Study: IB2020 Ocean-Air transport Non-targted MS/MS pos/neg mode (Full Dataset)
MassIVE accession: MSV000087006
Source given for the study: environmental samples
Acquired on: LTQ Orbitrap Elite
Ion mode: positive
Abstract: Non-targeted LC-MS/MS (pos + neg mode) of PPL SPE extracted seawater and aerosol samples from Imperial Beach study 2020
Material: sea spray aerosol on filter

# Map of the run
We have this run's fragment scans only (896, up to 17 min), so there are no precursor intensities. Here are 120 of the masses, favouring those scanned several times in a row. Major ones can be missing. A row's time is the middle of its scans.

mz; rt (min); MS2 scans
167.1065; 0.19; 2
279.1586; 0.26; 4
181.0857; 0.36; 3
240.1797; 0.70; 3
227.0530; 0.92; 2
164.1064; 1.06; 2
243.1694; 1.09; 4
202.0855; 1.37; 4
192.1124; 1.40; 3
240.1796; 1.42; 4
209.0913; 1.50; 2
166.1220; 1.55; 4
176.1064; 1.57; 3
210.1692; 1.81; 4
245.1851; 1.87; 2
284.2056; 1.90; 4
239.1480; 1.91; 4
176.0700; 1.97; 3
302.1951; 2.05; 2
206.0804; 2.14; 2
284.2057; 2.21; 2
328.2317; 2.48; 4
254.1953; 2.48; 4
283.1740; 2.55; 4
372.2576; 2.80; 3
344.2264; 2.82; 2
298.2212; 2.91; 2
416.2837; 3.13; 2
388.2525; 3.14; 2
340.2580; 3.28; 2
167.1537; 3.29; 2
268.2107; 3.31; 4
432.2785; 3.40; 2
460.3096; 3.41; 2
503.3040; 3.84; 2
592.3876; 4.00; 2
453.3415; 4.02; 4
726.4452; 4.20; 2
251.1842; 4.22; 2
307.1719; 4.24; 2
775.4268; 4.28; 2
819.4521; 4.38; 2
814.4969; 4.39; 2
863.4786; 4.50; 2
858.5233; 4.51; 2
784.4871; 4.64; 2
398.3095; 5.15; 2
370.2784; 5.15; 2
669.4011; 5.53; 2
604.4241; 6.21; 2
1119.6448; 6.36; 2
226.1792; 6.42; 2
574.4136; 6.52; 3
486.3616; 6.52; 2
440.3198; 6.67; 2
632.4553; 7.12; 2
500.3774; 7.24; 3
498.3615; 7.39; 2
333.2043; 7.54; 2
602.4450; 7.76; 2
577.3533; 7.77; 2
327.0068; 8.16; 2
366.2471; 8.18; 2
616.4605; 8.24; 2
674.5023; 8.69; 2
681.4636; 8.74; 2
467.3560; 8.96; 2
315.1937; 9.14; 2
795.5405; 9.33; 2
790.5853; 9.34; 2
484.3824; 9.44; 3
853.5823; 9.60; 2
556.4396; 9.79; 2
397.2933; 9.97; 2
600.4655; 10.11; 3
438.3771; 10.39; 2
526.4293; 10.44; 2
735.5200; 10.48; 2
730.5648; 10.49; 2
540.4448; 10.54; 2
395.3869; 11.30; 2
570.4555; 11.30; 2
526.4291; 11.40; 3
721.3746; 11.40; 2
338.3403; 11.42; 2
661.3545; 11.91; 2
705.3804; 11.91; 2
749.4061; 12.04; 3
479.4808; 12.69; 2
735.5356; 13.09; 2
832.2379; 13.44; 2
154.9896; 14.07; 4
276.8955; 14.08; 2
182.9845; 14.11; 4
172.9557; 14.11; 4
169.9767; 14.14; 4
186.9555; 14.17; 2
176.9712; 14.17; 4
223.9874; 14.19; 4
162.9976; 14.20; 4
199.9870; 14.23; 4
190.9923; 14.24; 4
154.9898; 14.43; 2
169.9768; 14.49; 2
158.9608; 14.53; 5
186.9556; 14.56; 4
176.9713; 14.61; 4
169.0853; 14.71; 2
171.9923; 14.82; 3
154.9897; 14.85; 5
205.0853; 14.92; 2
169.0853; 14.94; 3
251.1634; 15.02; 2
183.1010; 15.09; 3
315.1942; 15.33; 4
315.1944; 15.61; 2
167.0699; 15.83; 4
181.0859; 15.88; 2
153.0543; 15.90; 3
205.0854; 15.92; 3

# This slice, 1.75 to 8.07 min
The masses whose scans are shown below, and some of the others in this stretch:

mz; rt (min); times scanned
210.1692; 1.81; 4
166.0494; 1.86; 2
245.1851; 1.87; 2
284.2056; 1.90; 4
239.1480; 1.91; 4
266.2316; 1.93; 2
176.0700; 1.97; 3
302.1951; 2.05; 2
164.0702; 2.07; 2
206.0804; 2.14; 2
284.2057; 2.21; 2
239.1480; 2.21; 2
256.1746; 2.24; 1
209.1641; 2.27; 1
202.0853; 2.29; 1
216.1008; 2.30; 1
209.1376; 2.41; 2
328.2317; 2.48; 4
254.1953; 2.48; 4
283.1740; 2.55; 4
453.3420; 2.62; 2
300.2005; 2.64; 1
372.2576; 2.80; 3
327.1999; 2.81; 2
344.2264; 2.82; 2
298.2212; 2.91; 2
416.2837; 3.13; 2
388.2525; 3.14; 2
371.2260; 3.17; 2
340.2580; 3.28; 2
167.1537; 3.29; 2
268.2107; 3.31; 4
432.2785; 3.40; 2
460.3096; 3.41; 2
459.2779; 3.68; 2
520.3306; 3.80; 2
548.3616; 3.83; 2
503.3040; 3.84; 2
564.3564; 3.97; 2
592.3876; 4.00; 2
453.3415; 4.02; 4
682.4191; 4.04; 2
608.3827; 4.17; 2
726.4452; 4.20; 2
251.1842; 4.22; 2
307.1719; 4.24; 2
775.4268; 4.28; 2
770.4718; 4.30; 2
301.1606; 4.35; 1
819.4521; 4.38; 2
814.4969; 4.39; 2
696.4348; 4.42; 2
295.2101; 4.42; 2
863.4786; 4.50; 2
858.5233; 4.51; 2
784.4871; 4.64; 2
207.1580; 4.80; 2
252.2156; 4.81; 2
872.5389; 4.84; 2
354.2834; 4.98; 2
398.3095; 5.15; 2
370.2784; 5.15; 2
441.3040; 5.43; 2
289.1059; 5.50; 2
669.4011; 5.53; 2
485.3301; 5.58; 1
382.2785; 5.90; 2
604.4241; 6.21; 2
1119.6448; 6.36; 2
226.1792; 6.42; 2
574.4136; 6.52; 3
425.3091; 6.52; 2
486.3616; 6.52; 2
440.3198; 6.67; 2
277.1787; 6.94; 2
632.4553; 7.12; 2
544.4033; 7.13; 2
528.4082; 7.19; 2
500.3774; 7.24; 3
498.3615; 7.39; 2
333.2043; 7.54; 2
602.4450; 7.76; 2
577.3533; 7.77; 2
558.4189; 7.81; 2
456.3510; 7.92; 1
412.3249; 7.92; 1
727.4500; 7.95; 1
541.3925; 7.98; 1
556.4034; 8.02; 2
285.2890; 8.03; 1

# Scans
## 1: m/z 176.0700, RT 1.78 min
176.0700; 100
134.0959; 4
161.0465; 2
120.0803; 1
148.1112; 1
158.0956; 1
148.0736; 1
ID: Ion formula C10H10NO2+; adduct and structure open.

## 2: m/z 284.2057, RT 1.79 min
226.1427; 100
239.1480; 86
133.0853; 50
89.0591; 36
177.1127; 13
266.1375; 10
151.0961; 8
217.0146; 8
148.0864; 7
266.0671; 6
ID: Tentative composition C12H30NO6+. Estimated probability 0.52.
Peak formulas, by exact mass: 239.1480 C10H23O6+ | 151.0961 C6H15O4+ | 133.0853 C6H13O3+ | 89.0591 C4H9O2+
Candidates for C12H26O6 [M+NH4]+, with the chance of each: 3,6,9,12,15-Pentaoxaheptadecan-1-ol, CCOCCOCCOCCOCCOCCO: 15% | not listed: 85%

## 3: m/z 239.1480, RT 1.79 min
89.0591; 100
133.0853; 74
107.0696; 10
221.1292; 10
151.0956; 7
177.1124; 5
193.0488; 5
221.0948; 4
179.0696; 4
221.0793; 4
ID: Tentative formulas, best first: C10H23O6+, score 0.71. If right, neutral C10H22O6, [M+H]+. Under C10H23O6+: fragment formulas: 151.0956 C6H15O4+, 133.0853 C6H13O3+, 107.0696 C4H11O3+, 89.0591 C4H9O2+.

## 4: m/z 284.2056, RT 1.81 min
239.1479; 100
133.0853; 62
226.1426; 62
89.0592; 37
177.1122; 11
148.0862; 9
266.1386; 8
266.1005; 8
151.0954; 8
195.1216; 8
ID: Tentative composition C12H30NO6+. Estimated probability 0.52.
Peak formulas, by exact mass: 239.1479 C10H23O6+ | 195.1216 C8H19O5+ | 151.0954 C6H15O4+ | 133.0853 C6H13O3+ | 89.0592 C4H9O2+
Candidates for C12H26O6 [M+NH4]+, with the chance of each: 3,6,9,12,15-Pentaoxaheptadecan-1-ol, CCOCCOCCOCCOCCOCCO: 15% | not listed: 85%

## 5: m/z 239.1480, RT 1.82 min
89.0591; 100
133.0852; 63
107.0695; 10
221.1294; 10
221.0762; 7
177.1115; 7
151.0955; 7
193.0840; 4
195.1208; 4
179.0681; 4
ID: Tentative formulas, best first: C10H23O6+, score 0.85. If right, neutral C10H22O6, [M+H]+. Under C10H23O6+: fragments: 177.1115 C8H17O4+, 151.0955 C6H15O4+, 133.0852 C6H13O3+, 107.0695 C4H11O3+, 89.0591 C4H9O2+. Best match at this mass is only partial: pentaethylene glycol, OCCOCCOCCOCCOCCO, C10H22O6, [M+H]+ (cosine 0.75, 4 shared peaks).

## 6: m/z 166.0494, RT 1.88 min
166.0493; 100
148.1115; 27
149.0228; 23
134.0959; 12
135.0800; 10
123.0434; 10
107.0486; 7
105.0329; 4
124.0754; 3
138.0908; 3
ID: Ion formula C8H8NO3+; adduct and structure open.

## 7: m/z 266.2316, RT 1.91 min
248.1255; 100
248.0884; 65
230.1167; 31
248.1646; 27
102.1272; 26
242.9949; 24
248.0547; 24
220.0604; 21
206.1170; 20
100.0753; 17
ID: Fragments with one fitting formula: 102.1272 C6H16N+.

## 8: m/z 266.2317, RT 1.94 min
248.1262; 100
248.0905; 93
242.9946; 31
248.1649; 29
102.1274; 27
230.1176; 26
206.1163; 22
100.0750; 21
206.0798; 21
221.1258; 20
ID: Fragments with one fitting formula: 102.1274 C6H16N+.

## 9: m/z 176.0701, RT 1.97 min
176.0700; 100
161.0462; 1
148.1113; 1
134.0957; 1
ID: Ion formula C10H10NO2+; adduct and structure open. A better scan would help confirm this.

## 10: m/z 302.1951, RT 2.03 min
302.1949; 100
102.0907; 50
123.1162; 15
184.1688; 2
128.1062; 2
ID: [M+H]+ of C15H27NO5; best candidate, uncertain: CC1(C)CC(OC(=O)CCC(=O)O)CC(C)(C)N1CCO. Estimated probability 0.66.
Peak formulas, by exact mass: 302.1949 C15H28NO5+ (precursor) | 184.1688 C11H22NO+ | 123.1162 C9H15+ | 102.0907 C5H12NO+
Candidates for C15H27NO5 [M+H]+, with the chance of each: CC1(C)CC(OC(=O)CCC(=O)O)CC(C)(C)N1CCO: 66% | CC1(C)CC(O)CC(C)(C)N1CCOC(=O)CCC(=O)O: 5% | CCON1C(C)(C)CC(OC(=O)CCC(=O)O)CC1(C)C: 4% | CC(O)N1C(C)(C)CC(OC(=O)CCC(=O)O)CC1(C)C: 3% | not listed: 22%

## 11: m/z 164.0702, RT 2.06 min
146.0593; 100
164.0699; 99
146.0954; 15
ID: Tentative composition C9H10NO2+. Estimated probability 0.85.
Peak formulas, by exact mass: 164.0699 C9H10NO2+ (precursor) | 146.0593 C9H8NO+
Candidates for C9H9NO2 [M+H]+, with the chance of each: 3-hydroxy-3-methyloxindole, CC1(O)C(=O)Nc2ccccc21: 28% | not listed: 72%

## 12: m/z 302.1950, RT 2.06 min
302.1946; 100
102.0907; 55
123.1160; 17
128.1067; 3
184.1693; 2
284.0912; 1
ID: [M+H]+ of C15H27NO5; best candidate, uncertain: CC1(C)CC(OC(=O)CCC(=O)O)CC(C)(C)N1CCO. Estimated probability 0.64.
Peak formulas, by exact mass: 302.1946 C15H28NO5+ (precursor) | 128.1067 C7H14NO+ | 123.1160 C9H15+ | 102.0907 C5H12NO+
Candidates for C15H27NO5 [M+H]+, with the chance of each: CC1(C)CC(OC(=O)CCC(=O)O)CC(C)(C)N1CCO: 64% | CC1(C)CC(O)CC(C)(C)N1CCOC(=O)CCC(=O)O: 5% | CCON1C(C)(C)CC(OC(=O)CCC(=O)O)CC1(C)C: 4% | CC(O)N1C(C)(C)CC(OC(=O)CCC(=O)O)CC1(C)C: 3% | not listed: 24%

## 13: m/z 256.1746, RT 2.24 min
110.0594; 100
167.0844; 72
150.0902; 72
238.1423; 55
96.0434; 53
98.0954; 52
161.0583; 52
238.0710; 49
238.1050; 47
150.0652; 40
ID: Tentative composition C10H26NO6+. This ion alone may not settle the call.

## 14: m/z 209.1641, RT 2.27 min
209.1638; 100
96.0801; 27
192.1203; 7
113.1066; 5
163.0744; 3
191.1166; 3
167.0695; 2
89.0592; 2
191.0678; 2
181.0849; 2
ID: Ion formula C12H21N2O+; adduct and structure open. A better scan would help confirm this. Estimated probability 0.97.
Peak formulas, by exact mass: 209.1638 C12H21N2O+ (precursor) | 113.1066 C6H13N2+ | 96.0801 C6H10N+
Candidates for C12H20N2O [M+H]+, with the chance of each: 1-(3,4,5,6-tetrahydro-2H-azepin-7-yl)azepan-2-one, O=C1CCCCCN1C1=NCCCCC1: 11% | not listed: 89%

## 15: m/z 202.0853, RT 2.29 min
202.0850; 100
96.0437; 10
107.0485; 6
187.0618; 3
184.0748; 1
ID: Tentative composition C12H12NO2+. Estimated probability 0.83.
Peak formulas, by exact mass: 202.0850 C12H12NO2+ (precursor) | 187.0618 C11H9NO2+• | 184.0748 C12H10NO+ | 107.0485 C7H7O+ | 96.0437 C5H6NO+
Candidates for C12H11NO2 [M+H]+, with the chance of each: 1-[(4-hydroxyphenyl)methyl]pyrrole-2-carbaldehyde, O=Cc1cccn1Cc1ccc(O)cc1: 6% | 4-(pyridin-3-yloxymethyl)phenol, Oc1ccc(COc2cccnc2)cc1: 6% | 1-[(4-hydroxyphenyl)methyl]pyridin-4-one, O=c1ccn(Cc2ccc(O)cc2)cc1: 3% | not listed: 85%

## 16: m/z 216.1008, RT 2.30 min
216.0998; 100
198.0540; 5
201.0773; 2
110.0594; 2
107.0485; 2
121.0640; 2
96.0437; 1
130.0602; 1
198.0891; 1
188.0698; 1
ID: Ion formula C13H14NO2+; adduct and structure open. Estimated probability 1.00.
Peak formulas, by exact mass: 216.0998 C13H14NO2+ (precursor) | 201.0773 C12H11NO2+• | 188.0698 C11H10NO2+ | 121.0640 C8H9O+ | 110.0594 C6H8NO+ | 107.0485 C7H7O+ | 96.0437 C5H6NO+

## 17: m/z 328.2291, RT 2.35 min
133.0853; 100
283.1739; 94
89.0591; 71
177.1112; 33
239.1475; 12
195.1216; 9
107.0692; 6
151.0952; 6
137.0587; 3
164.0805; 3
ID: Fragments with one fitting formula: 89.0591 C4H9O2+. Often a marker: 89.0591 (polyethylene glycol unit); isomers are possible.

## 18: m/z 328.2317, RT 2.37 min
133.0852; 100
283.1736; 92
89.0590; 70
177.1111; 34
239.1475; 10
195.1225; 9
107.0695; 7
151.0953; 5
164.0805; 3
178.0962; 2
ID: [M+NH4]+ of C14H30O7; best candidate, uncertain: CCOCCOCCOCCOCCOCCOCCO. Estimated probability 0.62. Class: Organooxygen compounds.
Peak formulas, by exact mass: 283.1736 C12H27O7+ | 239.1475 C10H23O6+ | 195.1225 C8H19O5+ | 177.1111 C8H17O4+ | 151.0953 C6H15O4+ | 133.0852 C6H13O3+ | 107.0695 C4H11O3+ | 89.0590 C4H9O2+
Candidates for C14H30O7 [M+NH4]+, with the chance of each: CCOCCOCCOCCOCCOCCOCCO: 62% | not listed: 38%

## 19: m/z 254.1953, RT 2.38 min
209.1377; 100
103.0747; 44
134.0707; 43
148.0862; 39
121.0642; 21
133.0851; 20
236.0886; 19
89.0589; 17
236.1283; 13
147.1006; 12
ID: C11H28NO5+; most likely C11H24O5 as [M+NH4]+. No structure assigned. Estimated probability 0.77. Class: Organooxygen compounds. A better scan would help confirm this.
Peak formulas, by exact mass: 209.1377 C9H21O5+ | 133.0851 C6H13O3+ | 121.0642 C8H9O+ | 103.0747 C5H11O2+ | 89.0589 C4H9O2+
Candidates for C11H24O5 [M+NH4]+, with the chance of each: 1-[2-[2-(2-ethoxyethoxy)ethoxy]ethoxy]-2-methoxyethane, CCOCCOCCOCCOCCOC: 11% | not listed: 89%

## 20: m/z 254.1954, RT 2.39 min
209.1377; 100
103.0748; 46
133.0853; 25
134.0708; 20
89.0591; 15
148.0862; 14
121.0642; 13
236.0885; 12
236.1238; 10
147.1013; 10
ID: C11H28NO5+; most likely C11H24O5 as [M+NH4]+. No structure assigned. Estimated probability 0.81. Class: Organooxygen compounds.
Peak formulas, by exact mass: 209.1377 C9H21O5+ | 133.0853 C6H13O3+ | 121.0642 C8H9O+ | 103.0748 C5H11O2+ | 89.0591 C4H9O2+
Candidates for C11H24O5 [M+NH4]+, with the chance of each: 1-[2-[2-(2-ethoxyethoxy)ethoxy]ethoxy]-2-methoxyethane, CCOCCOCCOCCOCCOC: 15% | not listed: 85%

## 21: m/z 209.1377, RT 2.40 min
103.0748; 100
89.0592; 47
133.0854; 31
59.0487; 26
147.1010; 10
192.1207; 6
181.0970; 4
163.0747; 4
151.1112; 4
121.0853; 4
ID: Likely COCCOCCOCCOCCO (C9H20O5, [M+H]+). Estimated probability 0.81. Class: Organooxygen compounds.
Peak formulas, by exact mass: 147.1010 C7H15O3+ (*CCOCCOCCOC) | 133.0854 C6H13O3+ | 103.0748 C5H11O2+ (*CCOCCOC) | 89.0592 C4H9O2+ | 59.0487 C3H7O+
Candidates for C9H20O5 [M+H]+, with the chance of each: COCCOCCOCCOCCO: 81% | not listed: 19%

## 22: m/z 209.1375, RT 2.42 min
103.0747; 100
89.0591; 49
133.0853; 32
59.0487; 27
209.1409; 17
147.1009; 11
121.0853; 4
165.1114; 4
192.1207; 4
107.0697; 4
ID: Likely COCCOCCOCCOCCO (C9H20O5, [M+H]+). Estimated probability 0.81. Class: Organooxygen compounds.
Peak formulas, by exact mass: 165.1114 C7H17O4+ | 147.1009 C7H15O3+ (*CCOCCOCCOC) | 133.0853 C6H13O3+ | 121.0853 C5H13O3+ | 103.0747 C5H11O2+ (*CCOCCOC) | 89.0591 C4H9O2+ | 59.0487 C3H7O+
Candidates for C9H20O5 [M+H]+, with the chance of each: COCCOCCOCCOCCO: 81% | not listed: 19%

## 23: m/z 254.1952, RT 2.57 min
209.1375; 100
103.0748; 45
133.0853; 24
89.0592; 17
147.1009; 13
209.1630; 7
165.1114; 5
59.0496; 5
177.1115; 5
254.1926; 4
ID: C11H28NO5+; most likely C11H24O5 as [M+NH4]+. No structure assigned. Estimated probability 0.76. Class: Organooxygen compounds.
Peak formulas, by exact mass: 254.1926 C11H28NO5+ (precursor) | 209.1375 C9H21O5+ | 177.1115 C8H17O4+ | 165.1114 C7H17O4+ | 133.0853 C6H13O3+ | 103.0748 C5H11O2+ | 89.0592 C4H9O2+ | 59.0496 C3H7O+
Candidates for C11H24O5 [M+NH4]+, with the chance of each: 1-[2-[2-(2-ethoxyethoxy)ethoxy]ethoxy]-2-methoxyethane, CCOCCOCCOCCOCCOC: 21% | not listed: 79%

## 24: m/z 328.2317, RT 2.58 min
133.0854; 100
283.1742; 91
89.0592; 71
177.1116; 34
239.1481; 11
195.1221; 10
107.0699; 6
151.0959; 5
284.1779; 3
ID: [M+NH4]+ of C14H30O7; best candidate, uncertain: CCOCCOCCOCCOCCOCCOCCO. Estimated probability 0.63. Class: Organooxygen compounds.
Peak formulas, by exact mass: 283.1742 C12H27O7+ | 239.1481 C10H23O6+ | 195.1221 C8H19O5+ | 177.1116 C8H17O4+ | 151.0959 C6H15O4+ | 133.0854 C6H13O3+ | 107.0699 C4H11O3+ | 89.0592 C4H9O2+
Candidates for C14H30O7 [M+NH4]+, with the chance of each: CCOCCOCCOCCOCCOCCOCCO: 63% | not listed: 37%

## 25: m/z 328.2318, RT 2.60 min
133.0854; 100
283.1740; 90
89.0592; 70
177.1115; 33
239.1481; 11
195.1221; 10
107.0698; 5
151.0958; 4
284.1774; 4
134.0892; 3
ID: [M+NH4]+ of C14H30O7; best candidate, uncertain: CCOCCOCCOCCOCCOCCOCCO. Estimated probability 0.63.
Peak formulas, by exact mass: 283.1740 C12H27O7+ | 239.1481 C10H23O6+ | 195.1221 C8H19O5+ | 177.1115 C8H17O4+ | 151.0958 C6H15O4+ | 133.0854 C6H13O3+ | 107.0698 C4H11O3+ | 89.0592 C4H9O2+
Candidates for C14H30O7 [M+NH4]+, with the chance of each: CCOCCOCCOCCOCCOCCOCCO: 63% | not listed: 37%

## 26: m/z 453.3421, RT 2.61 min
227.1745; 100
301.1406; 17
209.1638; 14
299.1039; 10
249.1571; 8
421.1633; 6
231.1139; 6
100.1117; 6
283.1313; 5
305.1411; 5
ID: Tentative composition C24H45N4O4+. A better scan would help confirm this. Estimated probability 0.68.
Peak formulas, by exact mass: 227.1745 C12H23N2O2+ | 209.1638 C12H21N2O+ | 100.1117 C6H14N+

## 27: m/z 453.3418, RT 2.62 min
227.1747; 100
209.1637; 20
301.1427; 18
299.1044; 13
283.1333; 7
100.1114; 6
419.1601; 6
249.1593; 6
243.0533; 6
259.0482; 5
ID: Tentative composition C24H45N4O4+. Estimated probability 0.61.
Peak formulas, by exact mass: 249.1593 C14H21N2O2+ | 227.1747 C12H23N2O2+ | 209.1637 C12H21N2O+ | 100.1114 C6H14N+

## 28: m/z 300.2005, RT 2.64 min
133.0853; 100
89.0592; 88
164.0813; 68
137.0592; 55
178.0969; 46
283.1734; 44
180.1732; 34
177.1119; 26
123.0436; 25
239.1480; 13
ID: Tentative composition C12H30NO7+. Estimated probability 0.68.
Peak formulas, by exact mass: 283.1734 C12H27O7+ | 239.1480 C10H23O6+ | 137.0592 C8H9O2+ | 133.0853 C6H13O3+ | 123.0436 C7H7O2+ | 89.0592 C4H9O2+
Candidates for C12H26O7 [M+NH4]+, with the chance of each: Hexaethylene glycol, OCCOCCOCCOCCOCCOCCO: 26% | not listed: 74%

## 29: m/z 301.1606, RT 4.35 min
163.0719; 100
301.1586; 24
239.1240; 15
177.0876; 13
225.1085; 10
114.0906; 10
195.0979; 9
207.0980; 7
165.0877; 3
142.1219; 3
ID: Tentative composition C11H21N6O4+. Estimated probability 0.70.
Peak formulas, by exact mass: 301.1586 C11H21N6O4+ (precursor) | 239.1240 C9H15N6O2+ | 225.1085 C8H13N6O2+ | 207.0980 C8H11N6O+ | 195.0979 C7H11N6O+ | 163.0719 C6H7N6+ | 114.0906 C6H12NO+
Candidates for C11H20N6O4 [M+H]+, with the chance of each: COCNc1nc(NC(C)=O)nc(N(COC)COC)n1: 10% | not listed: 90%

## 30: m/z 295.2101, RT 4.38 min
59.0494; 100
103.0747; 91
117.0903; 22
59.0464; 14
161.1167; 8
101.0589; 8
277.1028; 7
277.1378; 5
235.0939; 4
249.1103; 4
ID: C14H31O6+; most likely C14H30O6 as [M+H]+. No structure assigned. Estimated probability 0.76.
Peak formulas, by exact mass: 161.1167 C8H17O3+ | 117.0903 C6H13O2+ | 103.0747 C5H11O2+ | 101.0589 C5H9O2+ | 59.0494 C3H7O+

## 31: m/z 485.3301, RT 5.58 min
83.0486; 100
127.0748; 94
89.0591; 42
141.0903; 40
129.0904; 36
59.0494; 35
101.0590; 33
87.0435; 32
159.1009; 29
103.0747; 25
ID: C23H49O10+; most likely C23H48O10 as [M+H]+. No structure assigned. Estimated probability 0.90. Class: Organooxygen compounds.
Peak formulas, by exact mass: 159.1009 C8H15O3+ | 141.0903 C8H13O2+ | 129.0904 C7H13O2+ | 127.0748 C7H11O2+ | 103.0747 C5H11O2+ | 101.0590 C5H9O2+ | 89.0591 C4H9O2+ | 87.0435 C4H7O2+ | 83.0486 C5H7O+ | 59.0494 C3H7O+

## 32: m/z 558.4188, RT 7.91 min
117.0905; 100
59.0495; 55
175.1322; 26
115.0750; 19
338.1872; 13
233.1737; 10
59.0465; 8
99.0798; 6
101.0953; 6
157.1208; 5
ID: Likely PPG (9), CC(O)COC(C)COC(C)COC(C)COC(C)COC(C)COC(C)COC(C)COC(C)CO (C27H56O10, [M+NH4]+). Estimated probability 0.70. Class: Organooxygen compounds.
Peak formulas, by exact mass: 233.1737 C12H25O4+ | 175.1322 C9H19O3+ | 157.1208 C9H17O2+ | 117.0905 C6H13O2+ | 115.0750 C6H11O2+ | 101.0953 C6H13O+ | 99.0798 C6H11O+ | 59.0495 C3H7O+
Candidates for C27H56O10 [M+NH4]+, with the chance of each: PPG (9), CC(O)COC(C)COC(C)COC(C)COC(C)COC(C)COC(C)COC(C)COC(C)CO: 70% | not listed: 30%

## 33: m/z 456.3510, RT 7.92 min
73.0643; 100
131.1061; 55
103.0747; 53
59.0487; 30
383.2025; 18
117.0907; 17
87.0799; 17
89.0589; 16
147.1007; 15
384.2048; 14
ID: Tentative composition C22H50NO8+. Estimated probability 0.51.
Peak formulas, by exact mass: 147.1007 C7H15O3+ | 131.1061 C7H15O2+ | 117.0907 C6H13O2+ | 103.0747 C5H11O2+ | 89.0589 C4H9O2+ | 87.0799 C5H11O+ | 73.0643 C4H9O+ | 59.0487 C3H7O+

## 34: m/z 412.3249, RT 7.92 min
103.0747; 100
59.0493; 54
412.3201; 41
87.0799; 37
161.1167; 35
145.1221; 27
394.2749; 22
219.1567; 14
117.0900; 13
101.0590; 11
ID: C20H46NO7+; most likely C20H42O7 as [M+NH4]+. No structure assigned. A better scan would help confirm this. Estimated probability 0.85.
Peak formulas, by exact mass: 412.3201 C20H46NO7+ (precursor) | 161.1167 C8H17O3+ | 145.1221 C8H17O2+ | 117.0900 C6H13O2+ | 103.0747 C5H11O2+ | 101.0590 C5H9O2+ | 87.0799 C5H11O+ | 59.0493 C3H7O+
Candidates for C20H42O7 [M+NH4]+, with the chance of each: CCOCC(C)OCC(C)OCC(C)OCC(C)OCC(C)OCC(C)O: 34% | CCOC(C)COC(C)COC(C)COC(C)COC(C)COC(C)CO: 20% | not listed: 46%

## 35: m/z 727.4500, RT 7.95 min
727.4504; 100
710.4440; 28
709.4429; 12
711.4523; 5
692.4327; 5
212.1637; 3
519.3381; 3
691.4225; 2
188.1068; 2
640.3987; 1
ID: Tentative composition C41H63N2O9+. A better scan would help confirm this.

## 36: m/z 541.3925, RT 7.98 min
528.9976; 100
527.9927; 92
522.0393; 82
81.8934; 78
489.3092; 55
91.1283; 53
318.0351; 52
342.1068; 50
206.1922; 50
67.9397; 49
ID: Tentative composition C27H57O10+. A better scan would help confirm this.

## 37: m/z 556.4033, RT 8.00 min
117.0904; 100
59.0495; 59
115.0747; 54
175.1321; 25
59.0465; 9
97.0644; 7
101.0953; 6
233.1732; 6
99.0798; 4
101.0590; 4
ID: C27H58NO10+; most likely C27H54O10 as [M+NH4]+. No structure assigned. Estimated probability 0.86. Class: Organooxygen compounds.
Peak formulas, by exact mass: 233.1732 C12H25O4+ | 175.1321 C9H19O3+ | 117.0904 C6H13O2+ | 115.0747 C6H11O2+ | 101.0953 C6H13O+ | 99.0798 C6H11O+ | 97.0644 C6H9O+ | 59.0495 C3H7O+

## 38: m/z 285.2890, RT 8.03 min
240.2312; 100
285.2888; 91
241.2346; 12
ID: Tentatively N-[3-(Dimethylamino)propyl]dodecanamide, CCCCCCCCCCCC(=O)NCCCN(C)C or a related isomer (C17H36N2O, [M+H]+). Estimated probability 0.54.
Peak formulas, by exact mass: 285.2888 C17H37N2O+ (precursor) | 240.2312 C15H30NO+
Candidates for C17H36N2O [M+H]+, with the chance of each: N-[3-(Dimethylamino)propyl]dodecanamide, CCCCCCCCCCCC(=O)NCCCN(C)C: 47% | N-[2-(dimethylamino)ethyl]tridecanamide, CCCCCCCCCCCCC(=O)NCCN(C)C: 9% | N-[3-(ethylamino)propyl]dodecanamide, CCCCCCCCCCCC(=O)NCCCNCC: 4% | not listed: 40%

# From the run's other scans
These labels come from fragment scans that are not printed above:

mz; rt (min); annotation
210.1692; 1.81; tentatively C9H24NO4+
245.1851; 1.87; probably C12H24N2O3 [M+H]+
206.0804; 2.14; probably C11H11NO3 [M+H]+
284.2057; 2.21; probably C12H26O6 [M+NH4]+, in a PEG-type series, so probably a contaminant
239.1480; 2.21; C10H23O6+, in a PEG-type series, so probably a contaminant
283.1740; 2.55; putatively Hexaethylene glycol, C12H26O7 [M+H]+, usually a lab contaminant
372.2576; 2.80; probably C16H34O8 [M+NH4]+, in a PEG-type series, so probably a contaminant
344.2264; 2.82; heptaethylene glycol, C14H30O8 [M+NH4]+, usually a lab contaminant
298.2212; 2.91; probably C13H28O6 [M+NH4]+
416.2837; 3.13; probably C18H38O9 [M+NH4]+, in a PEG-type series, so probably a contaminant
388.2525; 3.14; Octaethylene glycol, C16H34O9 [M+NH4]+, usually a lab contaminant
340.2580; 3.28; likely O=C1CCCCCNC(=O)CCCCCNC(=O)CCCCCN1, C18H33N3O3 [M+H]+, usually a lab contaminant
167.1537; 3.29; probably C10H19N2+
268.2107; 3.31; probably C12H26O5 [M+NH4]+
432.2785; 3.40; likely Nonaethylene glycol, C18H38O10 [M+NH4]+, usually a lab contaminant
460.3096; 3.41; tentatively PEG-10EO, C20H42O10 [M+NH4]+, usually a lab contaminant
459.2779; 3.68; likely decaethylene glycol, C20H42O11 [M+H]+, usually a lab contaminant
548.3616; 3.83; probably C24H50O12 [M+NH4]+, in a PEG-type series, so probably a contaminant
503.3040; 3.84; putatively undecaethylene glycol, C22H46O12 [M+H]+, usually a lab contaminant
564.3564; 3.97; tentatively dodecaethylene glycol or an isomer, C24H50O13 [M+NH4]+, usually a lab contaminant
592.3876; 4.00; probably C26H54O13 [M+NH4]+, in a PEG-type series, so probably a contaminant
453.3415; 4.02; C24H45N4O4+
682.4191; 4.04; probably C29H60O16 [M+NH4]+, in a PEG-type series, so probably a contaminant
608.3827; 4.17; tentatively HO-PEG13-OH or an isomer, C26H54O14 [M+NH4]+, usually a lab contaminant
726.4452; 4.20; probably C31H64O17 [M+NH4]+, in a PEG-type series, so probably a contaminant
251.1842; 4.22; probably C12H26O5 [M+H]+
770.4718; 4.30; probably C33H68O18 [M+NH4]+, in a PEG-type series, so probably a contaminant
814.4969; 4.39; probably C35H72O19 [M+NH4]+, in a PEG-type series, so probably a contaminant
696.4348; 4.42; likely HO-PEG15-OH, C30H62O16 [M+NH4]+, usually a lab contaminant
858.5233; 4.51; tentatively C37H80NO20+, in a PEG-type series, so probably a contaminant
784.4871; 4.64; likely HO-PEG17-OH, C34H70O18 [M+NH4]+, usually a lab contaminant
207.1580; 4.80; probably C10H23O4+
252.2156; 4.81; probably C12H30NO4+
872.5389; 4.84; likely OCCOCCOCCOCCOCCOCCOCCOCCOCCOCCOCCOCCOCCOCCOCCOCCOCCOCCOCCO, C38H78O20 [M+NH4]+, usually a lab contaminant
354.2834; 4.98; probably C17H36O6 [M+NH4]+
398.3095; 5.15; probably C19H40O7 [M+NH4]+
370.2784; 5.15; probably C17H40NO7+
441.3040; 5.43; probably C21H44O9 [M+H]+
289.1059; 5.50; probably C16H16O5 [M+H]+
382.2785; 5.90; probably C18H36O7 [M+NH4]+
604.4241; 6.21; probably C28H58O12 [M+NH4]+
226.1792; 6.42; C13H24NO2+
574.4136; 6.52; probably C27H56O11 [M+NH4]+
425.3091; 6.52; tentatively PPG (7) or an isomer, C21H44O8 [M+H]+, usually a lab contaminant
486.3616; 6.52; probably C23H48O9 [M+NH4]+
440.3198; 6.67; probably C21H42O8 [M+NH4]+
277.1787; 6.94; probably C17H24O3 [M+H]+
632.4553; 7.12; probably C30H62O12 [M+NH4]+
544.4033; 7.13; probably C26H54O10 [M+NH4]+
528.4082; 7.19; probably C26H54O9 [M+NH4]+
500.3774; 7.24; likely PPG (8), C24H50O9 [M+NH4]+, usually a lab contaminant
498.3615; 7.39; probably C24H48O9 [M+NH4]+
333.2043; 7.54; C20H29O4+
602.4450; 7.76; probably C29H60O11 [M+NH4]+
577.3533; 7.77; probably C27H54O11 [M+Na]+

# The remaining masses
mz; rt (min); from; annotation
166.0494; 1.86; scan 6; probably C8H8NO3+
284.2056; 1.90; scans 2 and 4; tentatively C12H30NO6+
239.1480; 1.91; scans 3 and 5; unlabelled
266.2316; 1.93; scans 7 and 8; unlabelled
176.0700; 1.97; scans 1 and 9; probably C10H10NO2+
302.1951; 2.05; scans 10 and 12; tentatively CC1(C)CC(OC(=O)CCC(=O)O)CC(C)(C)N1CCO, C15H27NO5 [M+H]+, usually a lab contaminant
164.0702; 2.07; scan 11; tentatively C9H10NO2+
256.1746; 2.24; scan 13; tentatively C10H26NO6+, in a PEG-type series, so probably a contaminant
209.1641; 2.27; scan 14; probably C12H21N2O+
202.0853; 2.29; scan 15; tentatively C12H12NO2+
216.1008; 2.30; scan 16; C13H14NO2+
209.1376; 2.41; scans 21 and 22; likely COCCOCCOCCOCCO, C9H20O5 [M+H]+, usually a lab contaminant
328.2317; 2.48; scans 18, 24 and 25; tentatively CCOCCOCCOCCOCCOCCOCCO, C14H30O7 [M+NH4]+, usually a lab contaminant
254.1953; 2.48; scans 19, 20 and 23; probably C11H24O5 [M+NH4]+
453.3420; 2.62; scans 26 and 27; tentatively C24H45N4O4+
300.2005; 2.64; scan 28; tentatively C12H30NO7+, in a PEG-type series, so probably a contaminant
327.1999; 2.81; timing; probably [M+H]+ of the molecule that gives 344.2264 (heptaethylene glycol), usually a lab contaminant
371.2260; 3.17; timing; probably [M+H]+ of the molecule that gives 388.2525 (Octaethylene glycol), usually a lab contaminant
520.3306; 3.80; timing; probably [M+NH4]+ of the molecule that gives 503.3040 (putatively undecaethylene glycol), usually a lab contaminant
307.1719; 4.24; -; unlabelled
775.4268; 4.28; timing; probably [M+Na]+ of the molecule that gives 770.4718 (C33H68O18), in a PEG-type series, so probably a contaminant
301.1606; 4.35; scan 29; tentatively C11H21N6O4+
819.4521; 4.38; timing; probably [M+Na]+ of the molecule that gives 814.4969 (C35H72O19), in a PEG-type series, so probably a contaminant
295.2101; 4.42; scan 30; probably C14H30O6 [M+H]+
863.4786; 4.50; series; likely a PEG-type polymer or detergent, in a series with steps of C2H4O
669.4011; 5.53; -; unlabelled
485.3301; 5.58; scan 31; probably C23H48O10 [M+H]+
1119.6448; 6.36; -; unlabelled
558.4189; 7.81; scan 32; likely PPG (9), C27H56O10 [M+NH4]+, usually a lab contaminant
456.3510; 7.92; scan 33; tentatively C22H50NO8+
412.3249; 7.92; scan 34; probably C20H42O7 [M+NH4]+
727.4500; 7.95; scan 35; tentatively C41H63N2O9+
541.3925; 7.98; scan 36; tentatively C27H57O10+
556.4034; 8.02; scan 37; probably C27H54O10 [M+NH4]+
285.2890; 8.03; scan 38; tentatively N-[3-(Dimethylamino)propyl]dodecanamide or an isomer, C17H36N2O [M+H]+, usually a lab contaminant

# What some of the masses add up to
- At 2.82 min, 2 masses probably come from one molecule, heptaethylene glycol (C14H30O8), usually a lab contaminant: 344.2264 [M+NH4]+ and 327.1999 [M+H]+.
- At 3.14 min, 2 masses probably come from one molecule, Octaethylene glycol (C16H34O9), usually a lab contaminant: 388.2525 [M+NH4]+ and 371.2260 [M+H]+.
- At 3.84 min, 2 masses probably come from one molecule, putatively undecaethylene glycol (C22H46O12), usually a lab contaminant: 503.3040 [M+H]+ and 520.3306 [M+NH4]+.
- At 4.30 min, 2 masses probably come from one molecule, C33H68O18, in a PEG-type series, so probably a contaminant: 770.4718 [M+NH4]+ and 775.4268 [M+Na]+.
- At 4.39 min, 2 masses probably come from one molecule, C35H72O19, in a PEG-type series, so probably a contaminant: 814.4969 [M+NH4]+ and 819.4521 [M+Na]+.